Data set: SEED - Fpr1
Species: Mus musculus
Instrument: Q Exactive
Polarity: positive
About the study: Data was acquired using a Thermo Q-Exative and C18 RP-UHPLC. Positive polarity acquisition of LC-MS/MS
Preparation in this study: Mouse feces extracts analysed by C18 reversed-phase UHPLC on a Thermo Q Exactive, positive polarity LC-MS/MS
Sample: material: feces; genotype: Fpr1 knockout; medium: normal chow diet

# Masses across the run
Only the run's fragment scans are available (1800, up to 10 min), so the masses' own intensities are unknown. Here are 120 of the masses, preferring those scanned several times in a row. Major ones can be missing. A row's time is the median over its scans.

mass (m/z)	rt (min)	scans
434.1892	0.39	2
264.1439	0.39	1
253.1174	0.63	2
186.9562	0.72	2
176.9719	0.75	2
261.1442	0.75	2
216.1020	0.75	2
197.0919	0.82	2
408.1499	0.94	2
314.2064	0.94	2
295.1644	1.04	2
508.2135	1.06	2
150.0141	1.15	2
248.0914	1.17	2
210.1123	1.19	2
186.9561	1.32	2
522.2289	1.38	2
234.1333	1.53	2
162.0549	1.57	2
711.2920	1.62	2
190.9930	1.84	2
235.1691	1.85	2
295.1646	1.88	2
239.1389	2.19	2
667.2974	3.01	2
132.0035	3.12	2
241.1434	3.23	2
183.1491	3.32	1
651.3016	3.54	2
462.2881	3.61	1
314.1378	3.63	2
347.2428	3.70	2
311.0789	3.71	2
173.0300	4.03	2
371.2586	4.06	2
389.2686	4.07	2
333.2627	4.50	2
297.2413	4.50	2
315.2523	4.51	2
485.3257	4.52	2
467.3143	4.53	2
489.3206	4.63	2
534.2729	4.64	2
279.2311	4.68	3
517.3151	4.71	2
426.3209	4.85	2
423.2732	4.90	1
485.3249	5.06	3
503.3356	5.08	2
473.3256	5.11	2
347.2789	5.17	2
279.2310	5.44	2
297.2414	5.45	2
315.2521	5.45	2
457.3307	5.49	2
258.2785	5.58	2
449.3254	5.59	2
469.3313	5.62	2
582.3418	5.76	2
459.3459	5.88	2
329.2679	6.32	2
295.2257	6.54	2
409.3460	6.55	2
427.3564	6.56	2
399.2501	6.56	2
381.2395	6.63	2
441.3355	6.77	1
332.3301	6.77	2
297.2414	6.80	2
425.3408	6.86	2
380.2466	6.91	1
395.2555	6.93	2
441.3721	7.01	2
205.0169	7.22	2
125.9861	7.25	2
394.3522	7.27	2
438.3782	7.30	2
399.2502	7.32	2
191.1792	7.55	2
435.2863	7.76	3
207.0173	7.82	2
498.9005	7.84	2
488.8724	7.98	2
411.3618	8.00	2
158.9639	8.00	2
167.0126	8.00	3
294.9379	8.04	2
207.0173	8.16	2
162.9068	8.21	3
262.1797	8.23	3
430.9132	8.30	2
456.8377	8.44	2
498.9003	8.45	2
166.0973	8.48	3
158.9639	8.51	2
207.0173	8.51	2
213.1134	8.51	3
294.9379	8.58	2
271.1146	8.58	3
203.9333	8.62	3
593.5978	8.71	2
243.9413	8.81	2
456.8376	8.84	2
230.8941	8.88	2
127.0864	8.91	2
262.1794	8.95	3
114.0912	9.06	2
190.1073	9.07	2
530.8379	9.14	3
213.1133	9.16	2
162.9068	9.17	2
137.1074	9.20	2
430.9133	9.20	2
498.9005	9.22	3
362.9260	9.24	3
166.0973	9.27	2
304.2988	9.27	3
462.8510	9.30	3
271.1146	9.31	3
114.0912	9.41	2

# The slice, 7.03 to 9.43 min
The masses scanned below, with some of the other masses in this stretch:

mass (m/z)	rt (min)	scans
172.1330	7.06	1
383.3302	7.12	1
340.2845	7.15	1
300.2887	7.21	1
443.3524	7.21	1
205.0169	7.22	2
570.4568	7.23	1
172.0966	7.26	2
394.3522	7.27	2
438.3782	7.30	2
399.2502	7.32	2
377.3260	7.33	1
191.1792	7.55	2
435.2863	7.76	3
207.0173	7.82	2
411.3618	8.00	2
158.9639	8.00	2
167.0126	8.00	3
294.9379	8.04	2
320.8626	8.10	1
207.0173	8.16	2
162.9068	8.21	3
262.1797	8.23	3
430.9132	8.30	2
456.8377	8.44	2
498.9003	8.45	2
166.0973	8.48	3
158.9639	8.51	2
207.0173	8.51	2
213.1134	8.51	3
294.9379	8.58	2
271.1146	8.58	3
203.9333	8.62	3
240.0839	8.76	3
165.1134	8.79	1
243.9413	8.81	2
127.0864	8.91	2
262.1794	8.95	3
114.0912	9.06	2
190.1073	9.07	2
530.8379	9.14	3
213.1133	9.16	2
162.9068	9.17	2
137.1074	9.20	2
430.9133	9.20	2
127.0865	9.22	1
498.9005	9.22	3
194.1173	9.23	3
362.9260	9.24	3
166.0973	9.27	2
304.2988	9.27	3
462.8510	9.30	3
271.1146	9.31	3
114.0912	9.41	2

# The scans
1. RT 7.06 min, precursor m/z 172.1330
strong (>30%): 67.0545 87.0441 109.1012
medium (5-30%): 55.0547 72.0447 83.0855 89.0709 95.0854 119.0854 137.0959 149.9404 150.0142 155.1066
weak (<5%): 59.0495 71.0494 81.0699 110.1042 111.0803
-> Composition C9H18NO2+; not identified further. Possibly formed in the source.
Fragment ions: 55.0547 C4H7+; 59.0495 C3H7O+; 67.0545 C5H7+; 81.0699 C6H9+ (loss of C3H9NO2); 83.0855 C6H11+ (loss of C3H7NO2); 87.0441 C4H7O2+ (loss of C5H11N); 95.0854 C7H11+ (loss of C2H7NO2); 109.1012 C8H13+ (loss of CH5NO2); 111.0803 C7H11O+ (loss of C2H7NO); 119.0854 C9H11+ (loss of 2 H2O + NH3); 137.0959 C9H13O+ (loss of H2O + NH3); 155.1066 C9H15O2+ (loss of NH3)

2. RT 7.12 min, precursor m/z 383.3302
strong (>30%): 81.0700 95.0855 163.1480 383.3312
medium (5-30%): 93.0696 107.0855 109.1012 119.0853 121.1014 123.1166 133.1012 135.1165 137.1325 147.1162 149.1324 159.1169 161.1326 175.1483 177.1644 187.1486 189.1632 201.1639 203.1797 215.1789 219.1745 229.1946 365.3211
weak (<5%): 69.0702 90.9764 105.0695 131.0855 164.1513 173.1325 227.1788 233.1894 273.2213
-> Composition C27H43O+; not identified further.
Fragment ions: 69.0702 C5H9+; 81.0700 C6H9+; 93.0696 C7H9+; 95.0855 C7H11+; 105.0695 C8H9+; 107.0855 C8H11+; 109.1012 C8H13+; 119.0853 C9H11+; 121.1014 C9H13+; 123.1166 C9H15+; 131.0855 C10H11+; 133.1012 C10H13+; 135.1165 C10H15+; 137.1325 C10H17+; 147.1162 C11H15+; 149.1324 C11H17+; 159.1169 C12H15+; 161.1326 C12H17+; 163.1480 C12H19+; 175.1483 C13H19+; 177.1644 C13H21+; 187.1486 C14H19+; 189.1632 C14H21+; 201.1639 C15H21+; 203.1797 C15H23+; 215.1789 C16H23+; 219.1745 C15H23O+; 229.1946 C17H25+; 233.1894 C16H25O+; 365.3211 C27H41+ (loss of H2O); 383.3312 C27H43O+ (precursor)

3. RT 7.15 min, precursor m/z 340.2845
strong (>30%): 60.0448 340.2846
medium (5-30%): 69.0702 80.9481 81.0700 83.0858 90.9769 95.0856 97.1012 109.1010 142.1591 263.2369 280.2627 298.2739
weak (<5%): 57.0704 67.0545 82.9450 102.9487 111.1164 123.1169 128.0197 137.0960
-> Composition C20H38NO3+; not identified further.
Fragment ions: 57.0704 C4H9+; 60.0448 C2H6NO+; 67.0545 C5H7+; 69.0702 C5H9+; 81.0700 C6H9+; 83.0858 C6H11+; 95.0856 C7H11+; 97.1012 C7H13+; 109.1010 C8H13+; 111.1164 C8H15+; 123.1169 C9H15+; 137.0960 C9H13O+; 142.1591 C9H20N+; 263.2369 C18H31O+ (loss of C2H7NO2); 280.2627 C18H34NO+ (loss of C2H4O2); 298.2739 C18H36NO2+ (loss of C2H2O); 340.2846 C20H38NO3+ (precursor)

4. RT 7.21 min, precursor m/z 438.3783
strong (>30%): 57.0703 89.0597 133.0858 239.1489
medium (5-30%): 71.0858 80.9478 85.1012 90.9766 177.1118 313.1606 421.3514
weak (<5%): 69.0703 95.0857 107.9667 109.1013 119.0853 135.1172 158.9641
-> C23H52NO6+; most likely C23H48O6 as [M+NH4]+. No structure assigned.
Fragment ions: 57.0703 C4H9+; 71.0858 C5H11+; 85.1012 C6H13+; 95.0857 C7H11+; 109.1013 C8H13+; 239.1489 C10H23O6+; 421.3514 C23H49O6+ (loss of NH3)

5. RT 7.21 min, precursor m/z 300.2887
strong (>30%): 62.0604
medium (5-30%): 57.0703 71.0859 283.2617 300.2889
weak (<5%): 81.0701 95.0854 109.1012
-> Level 2: Palmitoylethanolamide | C18H37NO2 | [M+H]+ | CCCCCCCCCCCCCCCC(=O)NCCO Lipid shorthand: NAE 16:0. The spectrum does not place double bonds or branches.
Fragment ions: 57.0703 C4H9+; 62.0604 C2H8NO+; 71.0859 C5H11+; 81.0701 C6H9+; 95.0854 C7H11+; 109.1012 C8H13+; 283.2617 C18H35O2+ (loss of NH3); 300.2889 C18H38NO2+ (precursor)

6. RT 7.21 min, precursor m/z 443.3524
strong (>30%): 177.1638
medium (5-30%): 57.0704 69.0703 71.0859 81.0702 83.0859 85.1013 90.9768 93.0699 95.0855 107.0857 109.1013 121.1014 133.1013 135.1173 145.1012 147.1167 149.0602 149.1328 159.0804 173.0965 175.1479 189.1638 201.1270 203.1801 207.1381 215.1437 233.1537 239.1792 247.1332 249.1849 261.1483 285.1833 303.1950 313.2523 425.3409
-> Ion formula probably C29H47O3+.
Fragment ions: 57.0704 C4H9+; 69.0703 C5H9+; 71.0859 C5H11+; 81.0702 C6H9+; 83.0859 C6H11+; 85.1013 C6H13+; 93.0699 C7H9+; 95.0855 C7H11+; 107.0857 C8H11+; 109.1013 C8H13+; 121.1014 C9H13+; 133.1013 C10H13+; 135.1173 C10H15+; 145.1012 C11H13+; 147.1167 C11H15+; 149.0602 C9H9O2+; 149.1328 C11H17+; 159.0804 C11H11O+; 173.0965 C12H13O+; 175.1479 C13H19+; 177.1638 C13H21+; 189.1638 C14H21+; 201.1270 C14H17O+; 203.1801 C15H23+; 207.1381 C13H19O2+; 215.1437 C15H19O+; 233.1537 C15H21O2+; 239.1792 C18H23+; 247.1332 C15H19O3+; 249.1849 C16H25O2+; 261.1483 C16H21O3+; 285.1833 C19H25O2+; 303.1950 C19H27O3+; 313.2523 C22H33O+; 425.3409 C29H45O2+ (loss of H2O)

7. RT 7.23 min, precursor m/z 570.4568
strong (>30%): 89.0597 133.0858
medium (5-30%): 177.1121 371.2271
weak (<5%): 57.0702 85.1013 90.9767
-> C29H64NO9+; most likely C29H60O9 as [M+NH4]+. No structure assigned.
Ranked candidates for C29H60O9 [M+NH4]+: CCCCCCCCCCCC(C)OCCOCCOCCOCCOCCOCCOCCOCCO: 0.26; CCCCCCCCCCCCCOCCOCCOCCOCCOCCOCCOCCOCCO: 0.14; CCCCCCCCCCC(CC)OCCOCCOCCOCCOCCOCCOCCOCCO (in silico): 0.04; CCCCCCC(CCCCCC)OCCOCCOCCOCCOCCOCCOCCOCCO (in silico): 0.03; not listed: 0.53
Fragment ions: 89.0597 C4H9O2+; 133.0858 C6H13O3+; 177.1121 C8H17O4+; 371.2271 C16H35O9+

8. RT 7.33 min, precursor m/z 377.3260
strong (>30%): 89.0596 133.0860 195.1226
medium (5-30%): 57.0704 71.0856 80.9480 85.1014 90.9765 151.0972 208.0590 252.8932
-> Tentatively 2-[2-[2-(2-tridecoxyethoxy)ethoxy]ethoxy]ethanol, CCCCCCCCCCCCCOCCOCCOCCOCCO or a related isomer (C21H44O5, [M+H]+).
Fragment ions: 57.0704 C4H9+; 71.0856 C5H11+; 85.1014 C6H13+; 151.0972 C6H15O4+; 195.1226 C8H19O5+

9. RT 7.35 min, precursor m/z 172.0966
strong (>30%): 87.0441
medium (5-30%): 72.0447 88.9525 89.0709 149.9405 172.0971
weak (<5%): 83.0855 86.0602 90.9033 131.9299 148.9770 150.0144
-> Composition C8H14NO3+; not identified further.
Fragment ions: 72.0447 C3H6NO+; 83.0855 C6H11+ (loss of C2H3NO3); 87.0441 C4H7O2+ (loss of C4H7NO); 172.0971 C8H14NO3+ (precursor)

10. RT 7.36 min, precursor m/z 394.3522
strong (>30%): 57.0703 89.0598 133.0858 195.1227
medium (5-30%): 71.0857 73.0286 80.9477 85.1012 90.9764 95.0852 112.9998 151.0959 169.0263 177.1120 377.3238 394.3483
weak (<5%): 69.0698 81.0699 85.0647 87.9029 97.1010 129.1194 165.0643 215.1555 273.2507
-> Appears at about the same time as scan 8, and the two masses fit one molecule, C21H44O5, as [M+H]+ there and [M+NH4]+ here. The ion is then C21H48NO5+.
Fragment ions: 57.0703 C4H9+; 69.0698 C5H9+; 71.0857 C5H11+; 73.0286 C3H5O2+; 81.0699 C6H9+; 85.0647 C5H9O+; 85.1012 C6H13+; 95.0852 C7H11+; 97.1010 C7H13+; 151.0959 C6H15O4+; 195.1227 C8H19O5+; 377.3238 C21H45O5+ (loss of NH3); 394.3483 C21H48NO5+ (precursor)

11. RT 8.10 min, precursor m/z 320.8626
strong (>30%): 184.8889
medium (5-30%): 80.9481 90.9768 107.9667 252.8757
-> Likely inorganic or metal-containing ion.

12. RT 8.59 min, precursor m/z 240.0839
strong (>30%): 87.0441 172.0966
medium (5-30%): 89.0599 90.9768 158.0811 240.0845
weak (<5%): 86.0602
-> Composition C9H15NNaO5+; not identified further. This ion alone may not settle the call.
Fragment ions: 87.0441 C4H7O2+; 89.0599 C4H9O2+; 158.0811 C7H12NO3+ (loss of C2H3NaO2); 172.0966 C8H14NO3+ (loss of CHNaO2); 240.0845 C9H15NNaO5+ (precursor)

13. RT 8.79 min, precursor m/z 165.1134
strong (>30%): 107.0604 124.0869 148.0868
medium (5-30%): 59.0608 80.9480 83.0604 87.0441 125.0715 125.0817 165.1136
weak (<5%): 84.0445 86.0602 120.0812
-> Composition C8H13N4+; not identified further.
Fragment ions: 59.0608 C2H7N2+; 83.0604 C4H7N2+ (loss of C4H6N2); 107.0604 C6H7N2+ (loss of C2H6N2); 124.0869 C6H10N3+ (loss of C2H3N); 125.0817 C5H9N4+ (loss of C3H4); 148.0868 C8H10N3+ (loss of NH3); 165.1136 C8H13N4+ (precursor)

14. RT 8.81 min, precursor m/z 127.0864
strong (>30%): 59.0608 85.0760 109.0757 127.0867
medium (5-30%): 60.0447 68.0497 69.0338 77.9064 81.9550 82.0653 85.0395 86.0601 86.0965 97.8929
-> C6H11N2O+; most likely C6H10N2O as [M+H]+. No structure assigned.
Ranked candidates for C6H10N2O [M+H]+: 2,4-dimethyl-4,5-dihydro-1H-pyrimidin-6-one, CC1=NC(C)CC(=O)N1: 0.09; 2,5-dimethyl-4,5-dihydro-1H-pyrimidin-6-one, CC1=NCC(C)C(=O)N1: 0.05; not listed: 0.86
Fragment ions: 59.0608 C2H7N2+ (loss of C4H4O); 60.0447 C2H6NO+ (loss of C4H5N); 68.0497 C4H6N+ (loss of C2H5NO); 69.0338 C4H5O+ (loss of C2H6N2); 82.0653 C5H8N+ (loss of CH3NO); 85.0395 C3H5N2O+ (loss of C3H6); 85.0760 C4H9N2+ (loss of C2H2O); 86.0601 C4H8NO+ (loss of C2H3N); 109.0757 C6H9N2+ (loss of H2O); 127.0867 C6H11N2O+ (precursor)

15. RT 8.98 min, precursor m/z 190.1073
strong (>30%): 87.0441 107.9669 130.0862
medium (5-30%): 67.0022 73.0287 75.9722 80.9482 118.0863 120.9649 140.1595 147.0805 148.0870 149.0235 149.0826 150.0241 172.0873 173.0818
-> Composition C8H16NO4+; not identified further.
Fragment ions: 73.0287 C3H5O2+; 87.0441 C4H7O2+; 118.0863 C5H12NO2+ (loss of C3H4O2); 130.0862 C6H12NO2+ (loss of C2H4O2); 173.0818 C8H13O4+ (loss of NH3)

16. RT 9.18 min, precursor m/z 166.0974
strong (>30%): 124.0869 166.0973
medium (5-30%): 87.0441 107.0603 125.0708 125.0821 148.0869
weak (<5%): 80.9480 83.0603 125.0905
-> C8H12N3O+; most likely C8H11N3O as [M+H]+. No structure assigned.
Fragment ions: 83.0603 C4H7N2+ (loss of C4H5NO); 107.0603 C6H7N2+ (loss of C2H5NO); 124.0869 C6H10N3+ (loss of C2H2O); 125.0708 C6H9N2O+ (loss of C2H3N); 148.0869 C8H10N3+ (loss of H2O); 166.0973 C8H12N3O+ (precursor)

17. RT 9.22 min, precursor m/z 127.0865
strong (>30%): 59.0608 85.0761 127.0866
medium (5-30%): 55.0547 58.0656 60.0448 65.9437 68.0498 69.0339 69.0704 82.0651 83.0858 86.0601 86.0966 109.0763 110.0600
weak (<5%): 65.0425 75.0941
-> C6H11N2O+; most likely C6H10N2O as [M+H]+. No structure assigned.
Ranked candidates for C6H10N2O [M+H]+: 2,4-dimethyl-4,5-dihydro-1H-pyrimidin-6-one, CC1=NC(C)CC(=O)N1: 0.09; 2,5-dimethyl-4,5-dihydro-1H-pyrimidin-6-one, CC1=NCC(C)C(=O)N1: 0.05; not listed: 0.86
Fragment ions: 55.0547 C4H7+ (loss of C2H4N2O); 58.0656 C3H8N+ (loss of C3H3NO); 59.0608 C2H7N2+ (loss of C4H4O); 60.0448 C2H6NO+ (loss of C4H5N); 68.0498 C4H6N+ (loss of C2H5NO); 69.0339 C4H5O+ (loss of C2H6N2); 69.0704 C5H9+ (loss of CH2N2O); 82.0651 C5H8N+ (loss of CH3NO); 85.0761 C4H9N2+ (loss of C2H2O); 86.0601 C4H8NO+ (loss of C2H3N); 109.0763 C6H9N2+ (loss of H2O); 110.0600 C6H8NO+ (loss of NH3); 127.0866 C6H11N2O+ (precursor)

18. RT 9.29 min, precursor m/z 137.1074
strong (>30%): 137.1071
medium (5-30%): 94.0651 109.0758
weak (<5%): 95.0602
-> C8H13N2+; most likely C8H12N2 as [M+H]+. No structure assigned.
Ranked candidates: betahistine, CNCCc1ccccn1 as [M+H]+: 0.34; N-(2-ethyl-1H-pyrrol-3-yl)ethanimine, CC=Nc1cc[nH]c1CC as [M+H]+: 0.04; Milameline, CON=CC1=CCCN(C)C1 as [M+H-H2O]+: 0.04; not listed: 0.58
Fragment ions: 94.0651 C6H8N+ (loss of C2H5N); 95.0602 C5H7N2+ (loss of C3H6); 109.0758 C6H9N2+ (loss of C2H4); 137.1071 C8H13N2+ (precursor)

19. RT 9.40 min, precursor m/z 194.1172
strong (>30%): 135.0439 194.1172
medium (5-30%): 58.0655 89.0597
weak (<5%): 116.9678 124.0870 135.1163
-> Composition C11H16NO2+; not identified further.
Ranked candidates for C11H16NO2 [M]+: (4-carboxyphenyl)methyl-trimethylazanium, C[N+](C)(C)Cc1ccc(C(=O)O)cc1: 0.15; not listed: 0.85
Fragment ions: 58.0655 C3H8N+; 135.0439 C8H7O2+ (loss of C3H9N); 194.1172 C11H16NO2+ (precursor)

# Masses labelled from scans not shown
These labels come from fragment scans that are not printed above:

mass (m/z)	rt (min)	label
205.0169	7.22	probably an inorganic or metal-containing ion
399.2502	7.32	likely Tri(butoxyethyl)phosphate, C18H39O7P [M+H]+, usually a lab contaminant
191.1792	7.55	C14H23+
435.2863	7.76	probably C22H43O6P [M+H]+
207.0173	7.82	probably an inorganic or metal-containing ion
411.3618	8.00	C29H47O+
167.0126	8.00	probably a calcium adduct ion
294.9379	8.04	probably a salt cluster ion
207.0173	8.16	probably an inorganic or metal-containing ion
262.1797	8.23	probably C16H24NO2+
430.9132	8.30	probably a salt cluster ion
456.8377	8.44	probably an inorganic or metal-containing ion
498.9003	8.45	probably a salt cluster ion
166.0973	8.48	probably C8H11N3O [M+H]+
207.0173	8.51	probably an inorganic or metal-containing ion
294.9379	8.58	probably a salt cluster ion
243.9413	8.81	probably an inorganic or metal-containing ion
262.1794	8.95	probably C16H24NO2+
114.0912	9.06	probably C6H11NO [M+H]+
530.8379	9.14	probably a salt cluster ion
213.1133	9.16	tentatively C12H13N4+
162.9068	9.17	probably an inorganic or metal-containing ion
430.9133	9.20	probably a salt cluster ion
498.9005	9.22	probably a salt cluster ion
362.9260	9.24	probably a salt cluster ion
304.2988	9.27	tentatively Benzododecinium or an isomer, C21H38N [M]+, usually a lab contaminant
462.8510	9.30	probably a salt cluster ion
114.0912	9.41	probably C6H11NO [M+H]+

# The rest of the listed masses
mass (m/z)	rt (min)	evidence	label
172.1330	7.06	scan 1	C9H18NO2+
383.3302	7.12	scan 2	C27H43O+
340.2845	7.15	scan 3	C20H38NO3+
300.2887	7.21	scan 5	putatively Palmitoylethanolamide or an isomer, C18H37NO2 [M+H]+
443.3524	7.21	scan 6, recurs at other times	tentatively C29H47O3+ (perhaps background, or a peak's tail)
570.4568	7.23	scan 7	probably C29H60O9 [M+NH4]+, in a PEG-type series, so probably a contaminant
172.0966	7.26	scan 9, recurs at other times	C8H14NO3+ (perhaps background, or a peak's tail)
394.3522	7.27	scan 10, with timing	probably [M+NH4]+ of the molecule that gives 377.3260 (C21H44O5), usually a lab contaminant
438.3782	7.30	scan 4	probably C23H48O6 [M+NH4]+, in a PEG-type series, so probably a contaminant
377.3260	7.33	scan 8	tentatively 2-[2-[2-(2-tridecoxyethoxy)ethoxy]ethoxy]ethanol or an isomer, C21H44O5 [M+H]+, usually a lab contaminant
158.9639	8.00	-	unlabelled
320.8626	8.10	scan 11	probably an inorganic or metal-containing ion
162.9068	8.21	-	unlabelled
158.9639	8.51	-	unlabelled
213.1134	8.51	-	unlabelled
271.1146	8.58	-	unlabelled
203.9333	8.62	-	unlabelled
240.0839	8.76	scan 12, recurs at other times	probably C9H15NNaO5+ (perhaps background, or a peak's tail)
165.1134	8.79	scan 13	C8H13N4+
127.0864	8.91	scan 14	probably C6H10N2O [M+H]+
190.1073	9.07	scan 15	C8H16NO4+
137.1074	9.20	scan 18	probably C8H12N2 [M+H]+
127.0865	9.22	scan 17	probably C6H10N2O [M+H]+
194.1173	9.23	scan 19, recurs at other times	C11H16NO2+ (perhaps background, or a peak's tail)
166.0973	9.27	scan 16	probably C8H11N3O [M+H]+
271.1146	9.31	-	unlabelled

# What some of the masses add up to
- At 7.33 min, 2 masses probably come from one molecule, tentatively 2-[2-[2-(2-tridecoxyethoxy)ethoxy]ethoxy]ethanol or an isomer (C21H44O5), usually a lab contaminant: 377.3260 [M+H]+ and 394.3522 [M+NH4]+.